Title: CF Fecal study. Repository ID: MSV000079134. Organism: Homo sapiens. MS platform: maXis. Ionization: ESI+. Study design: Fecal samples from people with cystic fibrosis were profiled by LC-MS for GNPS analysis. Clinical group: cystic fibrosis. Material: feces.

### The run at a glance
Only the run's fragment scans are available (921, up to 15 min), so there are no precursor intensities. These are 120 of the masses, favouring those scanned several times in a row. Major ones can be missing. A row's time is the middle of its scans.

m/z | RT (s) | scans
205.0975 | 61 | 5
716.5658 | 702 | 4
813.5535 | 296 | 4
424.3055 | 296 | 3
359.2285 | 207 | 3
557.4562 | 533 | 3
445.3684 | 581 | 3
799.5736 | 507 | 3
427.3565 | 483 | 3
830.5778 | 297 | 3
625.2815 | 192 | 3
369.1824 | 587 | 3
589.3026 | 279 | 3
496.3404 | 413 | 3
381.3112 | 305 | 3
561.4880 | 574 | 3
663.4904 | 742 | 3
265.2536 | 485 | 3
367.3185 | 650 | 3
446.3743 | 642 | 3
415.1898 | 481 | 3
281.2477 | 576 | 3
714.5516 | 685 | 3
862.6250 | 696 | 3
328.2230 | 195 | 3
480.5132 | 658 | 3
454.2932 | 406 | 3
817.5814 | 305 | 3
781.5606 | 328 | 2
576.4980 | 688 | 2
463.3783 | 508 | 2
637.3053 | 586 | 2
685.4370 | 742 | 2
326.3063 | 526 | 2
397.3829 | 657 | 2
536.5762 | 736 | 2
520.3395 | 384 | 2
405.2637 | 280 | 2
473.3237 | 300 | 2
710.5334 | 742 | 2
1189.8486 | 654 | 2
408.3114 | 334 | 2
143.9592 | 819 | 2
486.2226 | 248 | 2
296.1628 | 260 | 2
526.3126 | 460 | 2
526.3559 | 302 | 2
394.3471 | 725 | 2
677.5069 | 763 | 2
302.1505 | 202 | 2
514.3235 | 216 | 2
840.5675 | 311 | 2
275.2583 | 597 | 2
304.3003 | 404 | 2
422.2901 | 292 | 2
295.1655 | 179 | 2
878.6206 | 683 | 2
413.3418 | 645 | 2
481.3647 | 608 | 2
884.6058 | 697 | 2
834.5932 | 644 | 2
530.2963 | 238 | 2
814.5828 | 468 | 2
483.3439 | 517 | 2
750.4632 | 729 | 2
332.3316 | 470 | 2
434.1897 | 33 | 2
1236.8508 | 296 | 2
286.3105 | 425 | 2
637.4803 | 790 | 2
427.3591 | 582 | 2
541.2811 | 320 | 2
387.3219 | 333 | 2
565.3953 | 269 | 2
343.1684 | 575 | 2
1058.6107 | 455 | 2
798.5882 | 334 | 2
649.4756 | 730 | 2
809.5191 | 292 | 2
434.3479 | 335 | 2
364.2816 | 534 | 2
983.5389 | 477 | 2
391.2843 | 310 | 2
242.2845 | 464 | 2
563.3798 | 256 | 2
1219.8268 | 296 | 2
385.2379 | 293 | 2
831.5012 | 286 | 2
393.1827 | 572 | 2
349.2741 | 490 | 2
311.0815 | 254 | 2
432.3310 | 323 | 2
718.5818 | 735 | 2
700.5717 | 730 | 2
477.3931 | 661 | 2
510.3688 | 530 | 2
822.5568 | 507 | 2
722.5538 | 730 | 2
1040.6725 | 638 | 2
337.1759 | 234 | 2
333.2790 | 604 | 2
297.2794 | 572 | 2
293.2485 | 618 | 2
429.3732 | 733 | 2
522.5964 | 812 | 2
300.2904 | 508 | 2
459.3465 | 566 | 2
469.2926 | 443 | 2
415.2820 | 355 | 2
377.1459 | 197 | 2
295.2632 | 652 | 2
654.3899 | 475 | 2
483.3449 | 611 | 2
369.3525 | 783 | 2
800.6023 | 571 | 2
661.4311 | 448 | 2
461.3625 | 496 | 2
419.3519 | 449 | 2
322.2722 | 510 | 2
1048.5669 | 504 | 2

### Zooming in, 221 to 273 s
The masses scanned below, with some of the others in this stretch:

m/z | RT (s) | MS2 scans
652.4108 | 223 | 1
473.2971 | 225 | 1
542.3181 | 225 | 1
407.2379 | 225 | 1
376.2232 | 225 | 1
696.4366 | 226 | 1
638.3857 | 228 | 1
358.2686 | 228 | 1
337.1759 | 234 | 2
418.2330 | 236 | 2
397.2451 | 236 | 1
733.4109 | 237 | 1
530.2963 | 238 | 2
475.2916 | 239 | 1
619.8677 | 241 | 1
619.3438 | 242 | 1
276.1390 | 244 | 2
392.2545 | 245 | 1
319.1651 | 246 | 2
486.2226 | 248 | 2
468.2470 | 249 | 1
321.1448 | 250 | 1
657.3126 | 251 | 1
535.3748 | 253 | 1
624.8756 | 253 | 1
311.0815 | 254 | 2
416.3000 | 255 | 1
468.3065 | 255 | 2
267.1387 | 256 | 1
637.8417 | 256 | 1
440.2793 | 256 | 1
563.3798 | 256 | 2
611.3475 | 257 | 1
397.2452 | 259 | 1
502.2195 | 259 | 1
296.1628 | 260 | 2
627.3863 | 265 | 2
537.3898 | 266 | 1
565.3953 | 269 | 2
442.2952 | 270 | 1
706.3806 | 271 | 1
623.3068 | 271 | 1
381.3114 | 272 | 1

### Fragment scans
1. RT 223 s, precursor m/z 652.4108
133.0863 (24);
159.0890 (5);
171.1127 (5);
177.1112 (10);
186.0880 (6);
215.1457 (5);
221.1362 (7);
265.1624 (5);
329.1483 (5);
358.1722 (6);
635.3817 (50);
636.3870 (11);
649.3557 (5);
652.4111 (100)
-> [M+NH4]+ of C28H58O15, probably HO-PEG14-OH, OCCOCCOCCOCCOCCOCCOCCOCCOCCOCCOCCOCCOCCOCCO.
Assigned peaks: m/z 133.0863 C6H13O3+ from *CCOCCOCCO; m/z 358.1722 C13H28NO10+; m/z 635.3817 C28H59O15+ loss of NH3; m/z 652.4111 precursor
Chance of each structure for C28H58O15 [M+NH4]+: HO-PEG14-OH, OCCOCCOCCOCCOCCOCCOCCOCCOCCOCCOCCOCCOCCOCCO: 0.76; not listed: 0.24

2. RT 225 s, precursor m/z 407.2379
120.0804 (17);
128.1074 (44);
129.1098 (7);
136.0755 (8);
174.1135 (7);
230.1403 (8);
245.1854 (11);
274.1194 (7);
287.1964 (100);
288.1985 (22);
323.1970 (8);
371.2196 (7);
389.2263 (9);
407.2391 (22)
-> Precursor loses C6H10O5 to 245.1854. By mass alone: 174.1135 C8H16NO3+, 128.1074 C7H14NO+, 120.0804 C8H10N+. Possible markers: 120.0804 (phenylalanine immonium). Formula candidates: C18H35N2O8+, score 0.29.

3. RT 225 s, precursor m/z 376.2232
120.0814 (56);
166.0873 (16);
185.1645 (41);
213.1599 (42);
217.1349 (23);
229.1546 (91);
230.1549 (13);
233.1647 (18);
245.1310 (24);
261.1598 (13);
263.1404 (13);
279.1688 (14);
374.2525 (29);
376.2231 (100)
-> C20H30N3O4+; most likely C20H29N3O4 as [M+H]+. No structure assigned.
Assigned peaks: m/z 120.0814 C8H10N+; m/z 166.0873 C9H12NO2+; m/z 185.1645 C10H21N2O+; m/z 213.1599 C11H21N2O2+; m/z 217.1349 C13H17N2O+; m/z 229.1546 C11H21N2O3+; m/z 230.1549 C15H20NO+; m/z 233.1647 C14H21N2O+; m/z 261.1598 C15H21N2O2+; m/z 263.1404 C14H19N2O3+; m/z 376.2231 precursor
Chance of each structure for C20H29N3O4 [M+H]+: Phe-Pro-Ile, CCC(C)C(NC(=O)C1CCCN1C(=O)C(N)Cc1ccccc1)C(=O)O: 0.37; CC(C)C(NC(=O)C1CCN(C(=O)C(N)Cc2ccccc2)CC1)C(=O)O: 0.13; not listed: 0.50

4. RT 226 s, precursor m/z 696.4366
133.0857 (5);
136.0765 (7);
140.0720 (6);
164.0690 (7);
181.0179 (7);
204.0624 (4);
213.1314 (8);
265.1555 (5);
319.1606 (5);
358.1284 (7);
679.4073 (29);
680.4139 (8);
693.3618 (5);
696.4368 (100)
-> Tentative composition C30H66NO16+. This scan alone may not settle the call.

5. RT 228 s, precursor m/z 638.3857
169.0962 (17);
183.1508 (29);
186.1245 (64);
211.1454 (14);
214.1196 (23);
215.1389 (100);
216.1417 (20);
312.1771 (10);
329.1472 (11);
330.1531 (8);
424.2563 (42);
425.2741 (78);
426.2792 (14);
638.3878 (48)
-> C30H52N7O8+; most likely C30H51N7O8 as [M+H]+. No structure assigned. Class: Polypeptides.
Assigned peaks: m/z 169.0962 C6H11N5O+•; m/z 186.1245 C8H16N3O2+; m/z 211.1454 C11H19N2O2+; m/z 214.1196 C9H16N3O3+; m/z 215.1389 C10H19N2O3+; m/z 424.2563 C20H34N5O5+; m/z 638.3878 precursor

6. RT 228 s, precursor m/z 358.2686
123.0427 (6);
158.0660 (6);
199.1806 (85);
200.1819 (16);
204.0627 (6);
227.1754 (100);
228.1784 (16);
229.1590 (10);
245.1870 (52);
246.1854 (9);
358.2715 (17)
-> C18H36N3O4+; most likely C18H35N3O4 as [M+H]+. No structure assigned.
Assigned peaks: m/z 199.1806 C11H23N2O+; m/z 227.1754 C12H23N2O2+; m/z 229.1590 C16H21O+; m/z 245.1870 C12H25N2O3+; m/z 246.1854 C16H24NO+; m/z 358.2715 precursor
Chance of each structure for C18H35N3O4 [M+H]+: Leu-leu-leu, CC(C)CC(N)C(=O)NC(CC(C)C)C(=O)NC(CC(C)C)C(=O)O: 0.17; Ile-Ile-Ile, CCC(C)C(N)C(=O)NC(C(=O)NC(C(=O)O)C(C)CC)C(C)CC: 0.03; not listed: 0.80

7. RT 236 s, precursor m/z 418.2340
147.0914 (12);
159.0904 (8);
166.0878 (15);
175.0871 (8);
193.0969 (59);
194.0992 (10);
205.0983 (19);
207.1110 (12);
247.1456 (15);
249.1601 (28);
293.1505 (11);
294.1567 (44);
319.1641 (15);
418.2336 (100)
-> By mass alone: 147.0914 C9H11N2+.

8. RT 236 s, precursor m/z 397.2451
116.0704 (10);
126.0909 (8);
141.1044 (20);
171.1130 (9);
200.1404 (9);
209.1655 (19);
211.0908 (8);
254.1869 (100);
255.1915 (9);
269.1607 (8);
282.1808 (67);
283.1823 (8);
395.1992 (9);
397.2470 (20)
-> Tentative composition C19H33N4O5+.
Assigned peaks: m/z 116.0704 C5H10NO2+; m/z 126.0909 C7H12NO+; m/z 171.1130 C8H15N2O2+; m/z 200.1404 C9H18N3O2+; m/z 209.1655 C12H21N2O+; m/z 254.1869 C13H24N3O2+; m/z 269.1607 C12H21N4O3+; m/z 282.1808 C14H24N3O3+; m/z 397.2470 precursor
Chance of each structure for C19H32N4O5 [M+H]+: CC(C)CNC(=O)C1NC1C(=O)NC(CC(C)C)C(=O)N1CCCC1C(=O)O: 0.08; CCC(C)C(NC(=O)C1NC1C(=O)NCC(C)C)C(=O)N1CCCC1C(=O)O: 0.07; CC(C)CC(NC(=O)C1CCCN1C(=O)C(C)N)C(=O)N1CCCC1C(=O)O (in silico): 0.04; not listed: 0.81

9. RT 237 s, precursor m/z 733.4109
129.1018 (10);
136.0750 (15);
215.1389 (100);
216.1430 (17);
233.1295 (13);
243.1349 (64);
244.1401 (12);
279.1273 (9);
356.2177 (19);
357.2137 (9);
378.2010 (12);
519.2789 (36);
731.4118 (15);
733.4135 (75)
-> C36H57N6O10+; most likely C36H56N6O10 as [M+H]+. No structure assigned. Class: Polypeptides.
Assigned peaks: m/z 129.1018 C6H13N2O+; m/z 136.0750 C8H10NO+; m/z 215.1389 C10H19N2O3+; m/z 233.1295 C13H17N2O2+; m/z 356.2177 C17H30N3O5+

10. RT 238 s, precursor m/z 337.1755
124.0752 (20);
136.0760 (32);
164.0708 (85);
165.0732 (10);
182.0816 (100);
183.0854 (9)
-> Tentative composition C17H25N2O5+. This ion alone may not settle the call.
Assigned peaks: m/z 124.0752 C7H10NO+; m/z 136.0760 C8H10NO+; m/z 164.0708 C9H10NO2+; m/z 182.0816 C9H12NO3+

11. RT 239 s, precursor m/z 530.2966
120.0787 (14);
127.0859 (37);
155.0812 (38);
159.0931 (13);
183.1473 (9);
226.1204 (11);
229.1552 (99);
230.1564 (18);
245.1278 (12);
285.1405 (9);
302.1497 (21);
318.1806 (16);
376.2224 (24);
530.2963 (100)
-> C27H40N5O6+; most likely C27H39N5O6 as [M+H]+. No structure assigned.
Assigned peaks: m/z 127.0859 C6H11N2O+; m/z 155.0812 C7H11N2O2+; m/z 229.1552 C11H21N2O3+; m/z 245.1278 C14H17N2O2+; m/z 285.1405 C20H17N2+; m/z 302.1497 C16H20N3O3+; m/z 318.1806 C17H24N3O3+; m/z 376.2224 C20H30N3O4+; m/z 530.2963 precursor
Chance of each structure for C27H39N5O6 [M+H]+: CCC(C)C(NC(=O)C1CCCN1C(=O)C(Cc1ccccc1)NC(=O)C1CCCN1C(=O)CN)C(=O)O: 0.45; CC(C)CC(NC(=O)C1CCCN1C(=O)C(Cc1ccccc1)NC(=O)C1CCCN1C(=O)CN)C(=O)O: 0.14; not listed: 0.41

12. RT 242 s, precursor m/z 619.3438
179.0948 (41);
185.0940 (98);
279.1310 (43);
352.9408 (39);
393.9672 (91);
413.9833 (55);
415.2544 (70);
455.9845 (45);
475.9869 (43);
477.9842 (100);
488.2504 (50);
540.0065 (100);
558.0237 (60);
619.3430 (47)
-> Tentative composition C30H47N6O8+. This scan alone may not settle the call. Much of the strong signal is not assigned to this ion.

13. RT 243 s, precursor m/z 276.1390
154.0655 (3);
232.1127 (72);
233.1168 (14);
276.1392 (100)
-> The ion is C19H18NO+.
Assigned peaks: m/z 154.0655 C11H8N+; m/z 232.1127 C17H14N+ loss of C2H4O; m/z 276.1392 precursor
Chance of each structure for C19H18NO [M]+: OCC[n+]1ccc(-c2ccccc2)cc1-c1ccccc1 (in silico): 0.11; OCC[n+]1cc(-c2ccccc2)cc(-c2ccccc2)c1 (in silico): 0.03; not listed: 0.86

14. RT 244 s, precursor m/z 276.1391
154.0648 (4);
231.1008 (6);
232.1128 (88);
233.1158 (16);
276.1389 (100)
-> Formula candidates: C19H18NO+, score 0.93. Top candidate: [M+H]+ of C19H17NO. If C19H18NO+: assigned product ions: 232.1128 C17H14N+, 154.0648 C11H8N+.

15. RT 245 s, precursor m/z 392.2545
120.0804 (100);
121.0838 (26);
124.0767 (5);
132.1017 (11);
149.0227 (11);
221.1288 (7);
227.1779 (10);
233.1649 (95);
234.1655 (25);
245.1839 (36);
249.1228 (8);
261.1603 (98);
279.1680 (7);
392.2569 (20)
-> Tentatively Phe-Leu-Leu, CC(C)CC(NC(=O)C(CC(C)C)NC(=O)C(N)Cc1ccccc1)C(=O)O or a related isomer (C21H33N3O4, [M+H]+). Class: Polypeptides.
Assigned peaks: m/z 120.0804 C8H10N+; m/z 124.0767 C7H10NO+; m/z 132.1017 C6H14NO2+; m/z 149.0227 C8H5O3+; m/z 221.1288 C12H17N2O2+; m/z 233.1649 C14H21N2O+; m/z 249.1228 C13H17N2O3+; m/z 261.1603 C15H21N2O2+; m/z 392.2569 precursor
Chance of each structure for C21H33N3O4 [M+H]+: Phe-Leu-Leu, CC(C)CC(NC(=O)C(CC(C)C)NC(=O)C(N)Cc1ccccc1)C(=O)O: 0.34; Phe-Leu-Ile, CCC(C)C(NC(=O)C(CC(C)C)NC(=O)C(N)Cc1ccccc1)C(=O)O: 0.14; Phe-Ile-Leu, CCC(C)C(NC(=O)C(N)Cc1ccccc1)C(=O)NC(CC(C)C)C(=O)O: 0.08; Phe-Ile-Ile, CCC(C)C(NC(=O)C(NC(=O)C(N)Cc1ccccc1)C(C)CC)C(=O)O: 0.05; not listed: 0.39

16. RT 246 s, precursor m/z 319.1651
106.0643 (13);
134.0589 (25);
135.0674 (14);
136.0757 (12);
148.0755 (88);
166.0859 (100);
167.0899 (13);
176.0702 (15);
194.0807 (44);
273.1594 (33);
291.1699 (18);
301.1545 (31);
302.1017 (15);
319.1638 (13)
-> C17H23N2O4+; most likely C17H22N2O4 as [M+H]+. No structure assigned.
Assigned peaks: m/z 106.0643 C7H8N+; m/z 135.0674 C8H9NO+•; m/z 136.0757 C8H10NO+; m/z 148.0755 C9H10NO+; m/z 166.0859 C9H12NO2+; m/z 176.0702 C10H10NO2+; m/z 194.0807 C10H12NO3+; m/z 273.1594 C16H21N2O2+ loss of CH2O2; m/z 291.1699 C16H23N2O3+ loss of CO; m/z 301.1545 C17H21N2O3+ loss of H2O; m/z 319.1638 precursor

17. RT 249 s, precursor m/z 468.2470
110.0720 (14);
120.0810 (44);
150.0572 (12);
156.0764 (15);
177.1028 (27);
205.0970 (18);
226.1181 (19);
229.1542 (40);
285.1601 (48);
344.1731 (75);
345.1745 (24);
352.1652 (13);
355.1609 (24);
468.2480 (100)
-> By mass alone: 156.0764 C6H10N3O2+, 120.0810 C8H10N+. Possible markers: 120.0810 (phenylalanine immonium).

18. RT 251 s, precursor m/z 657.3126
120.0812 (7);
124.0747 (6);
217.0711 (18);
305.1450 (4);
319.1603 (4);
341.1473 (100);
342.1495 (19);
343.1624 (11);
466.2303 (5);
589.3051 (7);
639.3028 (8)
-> By mass alone: 120.0812 C8H10N+. Formula candidates: C33H45N4O10+, score 0.44.

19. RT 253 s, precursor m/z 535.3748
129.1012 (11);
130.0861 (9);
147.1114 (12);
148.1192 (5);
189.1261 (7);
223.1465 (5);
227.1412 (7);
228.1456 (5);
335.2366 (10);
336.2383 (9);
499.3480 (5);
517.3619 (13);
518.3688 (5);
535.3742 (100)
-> The ion is C30H51N2O6+.

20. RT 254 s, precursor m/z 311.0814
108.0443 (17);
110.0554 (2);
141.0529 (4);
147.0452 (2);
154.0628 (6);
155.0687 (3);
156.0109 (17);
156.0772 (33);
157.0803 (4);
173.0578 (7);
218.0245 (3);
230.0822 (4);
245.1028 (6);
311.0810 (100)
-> [M+H]+ of C12H14N4O4S, probably Sulfadimethoxine, COc1cc(NS(=O)(=O)c2ccc(N)cc2)nc(OC)n1. Class: Benzene and substituted derivatives.
Assigned peaks: m/z 108.0443 C6H6NO+; m/z 141.0529 C5H7N3O2+•; m/z 154.0628 C8H10O3+•; m/z 156.0109 C6H6NO2S+ from *S(=O)(=O)c1ccc(N)cc1; m/z 156.0772 C6H10N3O2+ from *Nc1cc(OC)nc(OC)n1; m/z 173.0578 C9H7N3O+•; m/z 218.0245 C9H6N4OS+•; m/z 245.1028 C12H13N4O2+ loss of H2O2S; m/z 311.0810 precursor
Chance of each structure for C12H14N4O4S [M+H]+: Sulfadimethoxine, COc1cc(NS(=O)(=O)c2ccc(N)cc2)nc(OC)n1: 0.78; sulphamoprine, COc1cc(OC)nc(NS(=O)(=O)c2ccc(N)cc2)n1: 0.09; Sulfadoxine, COc1ncnc(NS(=O)(=O)c2ccc(N)cc2)c1OC: 0.05; not listed: 0.08

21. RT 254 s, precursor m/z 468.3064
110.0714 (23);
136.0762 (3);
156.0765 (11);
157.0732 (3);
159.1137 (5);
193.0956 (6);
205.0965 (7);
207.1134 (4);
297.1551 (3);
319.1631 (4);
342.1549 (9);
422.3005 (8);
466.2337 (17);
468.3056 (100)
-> The ion is C24H42N3O6+. This scan alone may not settle the call.
Assigned peaks: m/z 110.0714 C5H8N3+; m/z 136.0762 C8H10NO+; m/z 156.0765 C6H10N3O2+; m/z 159.1137 C7H15N2O2+; m/z 205.0965 C11H13N2O2+; m/z 207.1134 C11H15N2O2+; m/z 422.3005 C23H40N3O4+ loss of CH2O2; m/z 468.3056 precursor

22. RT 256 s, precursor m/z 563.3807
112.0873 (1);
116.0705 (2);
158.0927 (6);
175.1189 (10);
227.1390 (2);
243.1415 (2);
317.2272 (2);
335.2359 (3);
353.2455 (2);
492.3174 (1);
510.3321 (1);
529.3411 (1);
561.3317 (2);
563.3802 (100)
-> C30H51N4O6+; most likely C30H50N4O6 as [M+H]+. No structure assigned. Class: Steroids and steroid derivatives.
Assigned peaks: m/z 112.0873 C5H10N3+; m/z 116.0705 C5H10NO2+; m/z 158.0927 C6H12N3O2+; m/z 175.1189 C6H15N4O2+; m/z 227.1390 C11H19N2O3+; m/z 353.2455 C19H33N2O4+; m/z 492.3174 C27H44N2O6+•; m/z 510.3321 C30H44N3O4+ loss of 2 H2O + NH3; m/z 529.3411 C29H45N4O5+; m/z 563.3802 precursor
Chance of each structure for C30H50N4O6 [M+H]+: CC(CCC(=O)NC(CCCNC(=N)N)C(=O)O)C1CCC2C3C(O)CC4CC(=O)CCC4(C)C3CC(O)C12C (in silico): 0.10; not listed: 0.90

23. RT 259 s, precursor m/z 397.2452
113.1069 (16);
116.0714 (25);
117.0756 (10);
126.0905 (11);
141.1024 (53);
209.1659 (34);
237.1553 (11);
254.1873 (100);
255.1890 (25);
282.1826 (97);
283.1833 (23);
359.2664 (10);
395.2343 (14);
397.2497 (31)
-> Tentative composition C19H33N4O5+.
Assigned peaks: m/z 113.1069 C6H13N2+; m/z 116.0714 C5H10NO2+; m/z 126.0905 C7H12NO+; m/z 141.1024 C7H13N2O+; m/z 209.1659 C12H21N2O+; m/z 237.1553 C8H21N4O4+; m/z 254.1873 C13H24N3O2+

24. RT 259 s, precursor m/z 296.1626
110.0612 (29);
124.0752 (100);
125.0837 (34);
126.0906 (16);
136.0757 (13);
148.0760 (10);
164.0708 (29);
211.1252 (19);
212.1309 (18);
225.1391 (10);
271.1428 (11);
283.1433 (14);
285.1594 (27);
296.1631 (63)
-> Formula candidates: C12H27NO5P+, score 0.62. Top candidate: [M+H]+ of C12H26NO5P. If C12H27NO5P+: peaks explained: 164.0708 C9H10NO2+, 148.0760 C9H10NO+, 136.0757 C8H10NO+, 126.0906 C7H12NO+, 124.0752 C7H10NO+.

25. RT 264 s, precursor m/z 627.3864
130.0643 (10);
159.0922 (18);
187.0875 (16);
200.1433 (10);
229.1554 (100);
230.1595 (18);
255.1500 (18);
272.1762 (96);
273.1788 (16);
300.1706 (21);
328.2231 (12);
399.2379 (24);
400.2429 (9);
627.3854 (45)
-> C33H51N6O6+; most likely C33H50N6O6 as [M+H]+. No structure assigned. Class: Polypeptides. This scan alone may not settle the call.
Assigned peaks: m/z 130.0643 C9H8N+; m/z 159.0922 C10H11N2+; m/z 187.0875 C11H11N2O+; m/z 200.1433 C14H18N+; m/z 229.1554 C11H21N2O3+; m/z 255.1500 C16H19N2O+; m/z 272.1762 C16H22N3O+; m/z 300.1706 C17H22N3O2+; m/z 328.2231 C16H30N3O4+; m/z 399.2379 C22H31N4O3+; m/z 627.3854 precursor

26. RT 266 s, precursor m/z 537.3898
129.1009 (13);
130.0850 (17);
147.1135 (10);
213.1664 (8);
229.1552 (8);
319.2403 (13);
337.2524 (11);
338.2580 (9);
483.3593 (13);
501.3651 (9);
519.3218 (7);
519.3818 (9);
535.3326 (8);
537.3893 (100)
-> The ion is C30H53N2O6+.

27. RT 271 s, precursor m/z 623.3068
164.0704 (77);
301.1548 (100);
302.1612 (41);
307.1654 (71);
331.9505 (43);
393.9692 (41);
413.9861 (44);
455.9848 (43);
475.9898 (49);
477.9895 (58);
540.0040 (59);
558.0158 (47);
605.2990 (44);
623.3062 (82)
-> Precursor loses H2O to 605.2990.

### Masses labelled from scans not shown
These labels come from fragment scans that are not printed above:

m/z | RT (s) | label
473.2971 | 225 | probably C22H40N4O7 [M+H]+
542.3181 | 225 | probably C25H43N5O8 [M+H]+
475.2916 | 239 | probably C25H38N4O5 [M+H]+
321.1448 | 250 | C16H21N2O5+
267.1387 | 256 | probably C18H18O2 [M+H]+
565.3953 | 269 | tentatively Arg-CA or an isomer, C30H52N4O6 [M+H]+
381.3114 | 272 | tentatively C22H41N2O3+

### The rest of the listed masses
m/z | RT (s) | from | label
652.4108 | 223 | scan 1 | likely HO-PEG14-OH, C28H58O15 [M+NH4]+, usually a lab contaminant
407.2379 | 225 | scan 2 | unassigned
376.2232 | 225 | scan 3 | probably C20H29N3O4 [M+H]+
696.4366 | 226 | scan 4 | tentatively C30H66NO16+, in a PEG-type series, so probably a contaminant
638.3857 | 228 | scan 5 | probably C30H51N7O8 [M+H]+
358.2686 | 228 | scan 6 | probably C18H35N3O4 [M+H]+
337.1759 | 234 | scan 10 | tentatively C17H25N2O5+
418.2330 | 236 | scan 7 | unassigned
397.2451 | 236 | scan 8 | tentatively C19H33N4O5+
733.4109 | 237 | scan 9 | probably C36H56N6O10 [M+H]+
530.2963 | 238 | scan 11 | probably C27H39N5O6 [M+H]+
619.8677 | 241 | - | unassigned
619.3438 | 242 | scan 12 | tentatively C30H47N6O8+ (the spectrum may be mixed)
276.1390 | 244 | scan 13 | C19H18NO+
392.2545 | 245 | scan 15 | tentatively Phe-Leu-Leu or an isomer, C21H33N3O4 [M+H]+
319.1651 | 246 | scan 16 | probably C17H22N2O4 [M+H]+
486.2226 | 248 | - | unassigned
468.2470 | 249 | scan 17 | unassigned
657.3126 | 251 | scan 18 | unassigned
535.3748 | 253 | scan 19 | probably C30H51N2O6+
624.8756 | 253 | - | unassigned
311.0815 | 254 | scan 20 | likely Sulfadimethoxine, C12H14N4O4S [M+H]+, often an added standard
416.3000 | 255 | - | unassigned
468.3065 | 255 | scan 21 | probably C24H42N3O6+
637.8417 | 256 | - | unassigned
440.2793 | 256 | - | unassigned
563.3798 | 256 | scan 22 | probably C30H50N4O6 [M+H]+
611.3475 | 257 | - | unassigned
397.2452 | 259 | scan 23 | tentatively C19H33N4O5+
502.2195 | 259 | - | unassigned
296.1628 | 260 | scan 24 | unassigned
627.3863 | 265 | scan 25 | probably C33H50N6O6 [M+H]+
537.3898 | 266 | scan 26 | probably C30H53N2O6+
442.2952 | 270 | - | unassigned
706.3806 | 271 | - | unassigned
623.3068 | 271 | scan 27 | unassigned